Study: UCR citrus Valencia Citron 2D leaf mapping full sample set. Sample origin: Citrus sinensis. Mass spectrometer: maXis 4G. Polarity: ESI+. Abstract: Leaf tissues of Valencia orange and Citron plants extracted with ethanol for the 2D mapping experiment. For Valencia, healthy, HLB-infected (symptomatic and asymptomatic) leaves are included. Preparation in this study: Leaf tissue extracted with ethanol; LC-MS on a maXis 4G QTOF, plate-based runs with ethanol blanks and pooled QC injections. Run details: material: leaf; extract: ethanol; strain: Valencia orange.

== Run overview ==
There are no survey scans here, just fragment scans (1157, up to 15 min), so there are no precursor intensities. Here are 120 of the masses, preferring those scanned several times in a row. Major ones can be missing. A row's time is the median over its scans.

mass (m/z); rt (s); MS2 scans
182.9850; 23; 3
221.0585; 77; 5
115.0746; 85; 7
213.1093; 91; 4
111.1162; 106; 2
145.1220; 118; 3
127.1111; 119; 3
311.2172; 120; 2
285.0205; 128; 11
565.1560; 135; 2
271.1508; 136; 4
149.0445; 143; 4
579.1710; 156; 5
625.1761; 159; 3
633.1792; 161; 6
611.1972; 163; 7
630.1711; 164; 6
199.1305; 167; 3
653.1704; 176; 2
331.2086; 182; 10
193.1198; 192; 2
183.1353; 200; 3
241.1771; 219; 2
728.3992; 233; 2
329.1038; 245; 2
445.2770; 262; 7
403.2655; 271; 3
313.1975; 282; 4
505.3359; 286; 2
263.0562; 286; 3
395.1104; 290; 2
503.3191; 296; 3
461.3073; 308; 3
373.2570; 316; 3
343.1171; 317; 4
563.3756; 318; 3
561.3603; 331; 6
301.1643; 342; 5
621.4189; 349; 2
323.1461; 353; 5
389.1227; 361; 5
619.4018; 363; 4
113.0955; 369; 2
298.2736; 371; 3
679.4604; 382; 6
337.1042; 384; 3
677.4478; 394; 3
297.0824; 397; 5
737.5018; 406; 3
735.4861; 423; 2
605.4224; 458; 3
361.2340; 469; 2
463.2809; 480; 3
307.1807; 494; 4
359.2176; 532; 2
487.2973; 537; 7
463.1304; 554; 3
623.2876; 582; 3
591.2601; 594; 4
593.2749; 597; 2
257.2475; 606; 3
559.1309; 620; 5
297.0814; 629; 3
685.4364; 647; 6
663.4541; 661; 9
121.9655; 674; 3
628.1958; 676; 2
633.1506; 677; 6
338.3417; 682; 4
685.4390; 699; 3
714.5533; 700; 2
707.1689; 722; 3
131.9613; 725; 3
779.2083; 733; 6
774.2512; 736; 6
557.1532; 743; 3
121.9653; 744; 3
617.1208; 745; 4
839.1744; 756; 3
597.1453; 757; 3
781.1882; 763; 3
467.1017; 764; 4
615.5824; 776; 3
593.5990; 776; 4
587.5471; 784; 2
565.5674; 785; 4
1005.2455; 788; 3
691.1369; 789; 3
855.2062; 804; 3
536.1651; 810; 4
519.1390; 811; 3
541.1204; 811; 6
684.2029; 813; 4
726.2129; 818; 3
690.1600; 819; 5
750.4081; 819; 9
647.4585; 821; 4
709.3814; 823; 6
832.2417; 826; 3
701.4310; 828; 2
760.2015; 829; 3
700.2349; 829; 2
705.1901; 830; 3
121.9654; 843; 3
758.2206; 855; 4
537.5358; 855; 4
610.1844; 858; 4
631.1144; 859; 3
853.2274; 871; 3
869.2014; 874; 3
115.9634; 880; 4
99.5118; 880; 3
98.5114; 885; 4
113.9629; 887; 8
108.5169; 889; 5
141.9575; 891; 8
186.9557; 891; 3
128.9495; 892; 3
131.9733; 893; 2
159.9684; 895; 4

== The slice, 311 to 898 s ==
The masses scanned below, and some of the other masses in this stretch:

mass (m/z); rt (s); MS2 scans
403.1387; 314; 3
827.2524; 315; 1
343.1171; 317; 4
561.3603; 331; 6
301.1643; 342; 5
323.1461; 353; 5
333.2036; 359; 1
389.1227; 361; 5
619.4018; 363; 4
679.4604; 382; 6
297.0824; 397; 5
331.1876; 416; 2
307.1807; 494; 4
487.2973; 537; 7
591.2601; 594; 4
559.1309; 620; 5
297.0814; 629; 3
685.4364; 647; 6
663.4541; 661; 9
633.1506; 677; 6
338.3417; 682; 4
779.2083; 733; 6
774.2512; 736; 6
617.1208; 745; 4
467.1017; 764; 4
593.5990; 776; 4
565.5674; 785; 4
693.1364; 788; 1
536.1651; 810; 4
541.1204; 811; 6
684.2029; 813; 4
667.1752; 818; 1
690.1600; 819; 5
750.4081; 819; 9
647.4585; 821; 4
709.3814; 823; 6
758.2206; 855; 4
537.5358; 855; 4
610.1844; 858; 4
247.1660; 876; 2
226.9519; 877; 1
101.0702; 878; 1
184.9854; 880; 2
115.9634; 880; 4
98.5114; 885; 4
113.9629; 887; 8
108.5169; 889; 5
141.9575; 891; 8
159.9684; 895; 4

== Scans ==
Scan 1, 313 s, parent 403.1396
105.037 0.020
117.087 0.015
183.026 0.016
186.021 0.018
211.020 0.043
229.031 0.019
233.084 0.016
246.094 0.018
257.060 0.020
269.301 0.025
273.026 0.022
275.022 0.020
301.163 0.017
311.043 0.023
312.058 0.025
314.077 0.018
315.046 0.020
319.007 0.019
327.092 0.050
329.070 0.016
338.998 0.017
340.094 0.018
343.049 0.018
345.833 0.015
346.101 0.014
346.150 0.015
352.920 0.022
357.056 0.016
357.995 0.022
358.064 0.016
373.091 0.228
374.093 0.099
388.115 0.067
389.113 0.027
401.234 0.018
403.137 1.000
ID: Likely Nobiletin, COc1ccc(-c2cc(=O)c3c(OC)c(OC)c(OC)c(OC)c3o2)cc1OC or a close isomer (C21H22O8, [M+H]+). (p = 0.74). Likely class: Flavonoids.
Chance of each structure for C21H22O8 [M+H]+: Nobiletin, COc1ccc(-c2cc(=O)c3c(OC)c(OC)c(OC)c(OC)c3o2)cc1OC 0.26; COc1ccc(OC)c(-c2cc(=O)c3c(OC)c(OC)c(OC)c(OC)c3o2)c1 0.12; Hexamethylquercetagetin, COc1ccc(-c2oc3cc(OC)c(OC)c(OC)c3c(=O)c2OC)cc1OC 0.07; something else 0.55
Assigned peaks: 403.137 C21H23O8+ precursor; 373.091 C19H17O8+ (C2H6 lost)

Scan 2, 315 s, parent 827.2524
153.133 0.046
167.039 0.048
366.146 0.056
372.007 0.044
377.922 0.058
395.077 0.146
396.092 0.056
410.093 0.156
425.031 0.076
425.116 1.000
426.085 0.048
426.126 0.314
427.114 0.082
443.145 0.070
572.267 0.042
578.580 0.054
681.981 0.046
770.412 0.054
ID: Appears at about the same time as scan 1, and the two masses fit one molecule, C21H22O8, as [M+H]+ there and [2M+Na]+ here. [2M+Na]+ of C21H22O8; a weak lead is Nobiletin, COc1ccc(-c2cc(=O)c3c(OC)c(OC)c(OC)c(OC)c3o2)cc1OC or something close to it. (p = 0.60) Likely class: Flavonoids. This ion alone may not settle the call.

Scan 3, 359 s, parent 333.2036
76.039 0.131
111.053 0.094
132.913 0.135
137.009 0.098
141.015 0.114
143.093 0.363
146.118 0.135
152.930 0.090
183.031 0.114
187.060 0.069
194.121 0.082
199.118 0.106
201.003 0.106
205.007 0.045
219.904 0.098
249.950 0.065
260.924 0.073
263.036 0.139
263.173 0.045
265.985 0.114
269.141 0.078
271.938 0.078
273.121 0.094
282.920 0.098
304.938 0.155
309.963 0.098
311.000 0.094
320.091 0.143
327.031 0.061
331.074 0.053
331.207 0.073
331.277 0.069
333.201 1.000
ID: Unassigned.

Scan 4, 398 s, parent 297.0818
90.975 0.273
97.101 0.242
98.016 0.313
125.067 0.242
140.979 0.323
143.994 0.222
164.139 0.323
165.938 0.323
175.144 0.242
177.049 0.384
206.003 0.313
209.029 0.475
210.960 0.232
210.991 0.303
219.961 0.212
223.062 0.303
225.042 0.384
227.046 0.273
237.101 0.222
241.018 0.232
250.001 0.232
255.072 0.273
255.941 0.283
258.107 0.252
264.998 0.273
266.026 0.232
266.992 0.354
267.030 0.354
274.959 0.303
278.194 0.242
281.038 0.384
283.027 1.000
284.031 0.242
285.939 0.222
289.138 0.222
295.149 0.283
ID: Precursor loses C2H2O to 255.072, C4H8 to 241.018.

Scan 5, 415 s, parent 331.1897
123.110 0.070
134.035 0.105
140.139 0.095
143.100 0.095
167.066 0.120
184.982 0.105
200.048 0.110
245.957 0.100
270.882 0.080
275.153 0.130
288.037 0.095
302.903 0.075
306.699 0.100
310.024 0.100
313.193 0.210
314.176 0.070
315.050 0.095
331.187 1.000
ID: Ion formula probably C18H28NaO4+. This ion alone may not settle the call.

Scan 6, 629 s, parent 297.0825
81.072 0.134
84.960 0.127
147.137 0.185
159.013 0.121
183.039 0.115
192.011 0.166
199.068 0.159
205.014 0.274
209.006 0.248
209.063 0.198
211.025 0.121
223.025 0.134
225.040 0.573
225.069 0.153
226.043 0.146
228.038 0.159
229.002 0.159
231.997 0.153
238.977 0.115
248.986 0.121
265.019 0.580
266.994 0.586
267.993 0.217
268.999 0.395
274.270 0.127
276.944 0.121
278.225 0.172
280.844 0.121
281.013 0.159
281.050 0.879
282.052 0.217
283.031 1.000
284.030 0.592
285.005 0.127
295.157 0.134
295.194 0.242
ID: Reads as siloxane background ion. A better scan would help confirm this. (p = 0.93)

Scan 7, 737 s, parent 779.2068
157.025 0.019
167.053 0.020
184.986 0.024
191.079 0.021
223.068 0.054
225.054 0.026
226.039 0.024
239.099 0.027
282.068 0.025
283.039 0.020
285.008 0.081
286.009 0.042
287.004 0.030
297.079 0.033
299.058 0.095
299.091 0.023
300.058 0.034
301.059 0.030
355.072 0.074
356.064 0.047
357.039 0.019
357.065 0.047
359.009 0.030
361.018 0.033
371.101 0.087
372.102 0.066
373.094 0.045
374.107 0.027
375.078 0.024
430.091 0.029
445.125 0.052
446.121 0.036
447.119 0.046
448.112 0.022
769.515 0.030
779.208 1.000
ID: Unknown.

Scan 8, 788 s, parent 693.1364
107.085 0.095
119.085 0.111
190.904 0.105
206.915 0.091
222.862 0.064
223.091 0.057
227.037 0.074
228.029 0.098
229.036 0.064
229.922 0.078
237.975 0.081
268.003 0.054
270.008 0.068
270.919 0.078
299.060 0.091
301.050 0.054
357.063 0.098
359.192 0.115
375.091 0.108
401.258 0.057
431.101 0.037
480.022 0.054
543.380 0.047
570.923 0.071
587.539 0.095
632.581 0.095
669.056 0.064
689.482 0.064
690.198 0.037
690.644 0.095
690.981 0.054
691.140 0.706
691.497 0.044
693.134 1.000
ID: Not annotated.

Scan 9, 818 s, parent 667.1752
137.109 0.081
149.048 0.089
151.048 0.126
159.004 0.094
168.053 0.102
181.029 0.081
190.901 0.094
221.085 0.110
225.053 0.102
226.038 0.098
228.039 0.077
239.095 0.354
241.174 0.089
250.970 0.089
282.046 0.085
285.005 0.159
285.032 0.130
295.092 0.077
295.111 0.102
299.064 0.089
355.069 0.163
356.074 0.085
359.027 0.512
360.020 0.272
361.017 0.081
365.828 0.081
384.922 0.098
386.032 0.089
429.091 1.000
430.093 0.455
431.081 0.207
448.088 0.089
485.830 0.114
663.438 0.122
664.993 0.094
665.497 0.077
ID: Reads as siloxane background ion. A better scan would help confirm this. (p = 0.93)

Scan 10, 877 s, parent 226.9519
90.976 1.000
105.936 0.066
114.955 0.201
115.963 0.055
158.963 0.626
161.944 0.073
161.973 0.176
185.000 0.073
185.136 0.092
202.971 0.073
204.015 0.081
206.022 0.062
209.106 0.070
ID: Reads as salt cluster ion. (p = 0.80)

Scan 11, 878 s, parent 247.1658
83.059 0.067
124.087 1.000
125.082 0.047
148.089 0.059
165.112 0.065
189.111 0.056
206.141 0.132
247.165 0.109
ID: Ion formula C12H19N6+; adduct and structure open. A better scan would help confirm this. (p = 0.97).
Assigned peaks: 247.165 C12H19N6+ precursor; 206.141 C10H16N5+ (C2H3N lost); 125.082 C5H9N4+; 124.087 C6H10N3+

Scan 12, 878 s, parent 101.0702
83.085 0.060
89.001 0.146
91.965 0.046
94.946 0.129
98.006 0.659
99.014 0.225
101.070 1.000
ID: Ion formula C4H9N2O+; adduct and structure open. A better scan would help confirm this. Some main peaks are unassigned, so the spectrum may be mixed.

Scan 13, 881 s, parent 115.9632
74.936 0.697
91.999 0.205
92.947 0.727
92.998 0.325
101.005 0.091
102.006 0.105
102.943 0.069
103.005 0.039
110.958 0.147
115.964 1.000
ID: Reads as inorganic or metal-containing ion. A better scan would help confirm this. (p = 0.69)

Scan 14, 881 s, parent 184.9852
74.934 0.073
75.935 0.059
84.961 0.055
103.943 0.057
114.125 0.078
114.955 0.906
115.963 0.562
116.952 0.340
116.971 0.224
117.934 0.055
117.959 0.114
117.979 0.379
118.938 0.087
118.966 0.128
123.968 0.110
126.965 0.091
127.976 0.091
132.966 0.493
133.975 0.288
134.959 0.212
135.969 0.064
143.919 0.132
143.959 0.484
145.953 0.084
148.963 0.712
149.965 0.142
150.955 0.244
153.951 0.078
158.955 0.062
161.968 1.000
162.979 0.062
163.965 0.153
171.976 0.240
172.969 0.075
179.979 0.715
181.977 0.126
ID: Reads as inorganic or metal-containing ion. (p = 0.80)

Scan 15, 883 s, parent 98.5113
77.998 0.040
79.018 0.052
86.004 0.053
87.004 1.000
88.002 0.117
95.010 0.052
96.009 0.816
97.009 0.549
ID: No confident match or formula.

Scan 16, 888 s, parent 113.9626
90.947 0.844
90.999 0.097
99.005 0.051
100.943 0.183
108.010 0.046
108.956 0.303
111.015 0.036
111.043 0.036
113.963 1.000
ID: Reads as inorganic or metal-containing ion. (p = 0.80)

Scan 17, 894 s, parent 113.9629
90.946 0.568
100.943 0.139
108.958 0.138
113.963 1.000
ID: Reads as inorganic or metal-containing ion. (p = 0.80)

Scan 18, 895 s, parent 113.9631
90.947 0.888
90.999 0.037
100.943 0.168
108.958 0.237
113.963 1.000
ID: Reads as inorganic or metal-containing ion. (p = 0.80)

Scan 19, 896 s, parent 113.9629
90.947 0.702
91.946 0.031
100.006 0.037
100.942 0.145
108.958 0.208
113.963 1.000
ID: Reads as inorganic or metal-containing ion. (p = 0.80)

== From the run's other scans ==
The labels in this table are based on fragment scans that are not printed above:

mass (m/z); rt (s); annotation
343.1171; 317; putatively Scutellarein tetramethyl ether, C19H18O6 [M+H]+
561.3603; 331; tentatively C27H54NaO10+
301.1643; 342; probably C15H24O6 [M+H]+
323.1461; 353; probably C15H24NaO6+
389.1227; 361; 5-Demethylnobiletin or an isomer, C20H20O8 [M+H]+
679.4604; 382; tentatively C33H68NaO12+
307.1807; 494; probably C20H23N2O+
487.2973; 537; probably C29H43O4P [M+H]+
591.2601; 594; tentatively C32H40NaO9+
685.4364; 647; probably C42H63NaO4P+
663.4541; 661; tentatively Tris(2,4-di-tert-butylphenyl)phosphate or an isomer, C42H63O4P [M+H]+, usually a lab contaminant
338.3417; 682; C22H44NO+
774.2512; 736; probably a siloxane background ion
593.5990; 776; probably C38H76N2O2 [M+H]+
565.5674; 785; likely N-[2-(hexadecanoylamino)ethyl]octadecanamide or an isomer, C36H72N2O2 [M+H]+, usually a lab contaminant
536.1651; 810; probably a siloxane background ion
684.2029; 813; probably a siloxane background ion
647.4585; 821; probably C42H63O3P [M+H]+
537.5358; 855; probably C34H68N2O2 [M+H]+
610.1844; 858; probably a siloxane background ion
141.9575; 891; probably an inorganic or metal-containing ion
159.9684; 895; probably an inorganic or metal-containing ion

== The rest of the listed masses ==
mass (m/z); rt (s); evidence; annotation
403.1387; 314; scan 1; likely Nobiletin or an isomer, C21H22O8 [M+H]+
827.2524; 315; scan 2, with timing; probably [2M+Na]+ of the molecule that gives 403.1387 (likely Nobiletin or an isomer)
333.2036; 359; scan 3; no label
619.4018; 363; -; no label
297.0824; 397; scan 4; no label
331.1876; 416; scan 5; tentatively C18H28NaO4+
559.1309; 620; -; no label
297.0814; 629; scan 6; probably a siloxane background ion
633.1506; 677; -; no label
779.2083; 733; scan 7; no label
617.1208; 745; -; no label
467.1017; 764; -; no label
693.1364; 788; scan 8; no label
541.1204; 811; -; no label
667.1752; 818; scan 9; probably a siloxane background ion
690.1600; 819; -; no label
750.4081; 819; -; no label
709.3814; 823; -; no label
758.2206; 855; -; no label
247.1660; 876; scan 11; probably C12H19N6+
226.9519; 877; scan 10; probably a salt cluster ion
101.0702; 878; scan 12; probably C4H9N2O+ (the spectrum may be mixed)
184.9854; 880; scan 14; probably an inorganic or metal-containing ion
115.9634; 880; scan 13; probably an inorganic or metal-containing ion
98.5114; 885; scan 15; no label
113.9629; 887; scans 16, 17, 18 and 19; probably an inorganic or metal-containing ion
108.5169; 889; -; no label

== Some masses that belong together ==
- At 314 s, 2 masses probably come from one molecule, likely Nobiletin or an isomer (C21H22O8): 403.1387 [M+H]+ and 827.2524 [2M+Na]+.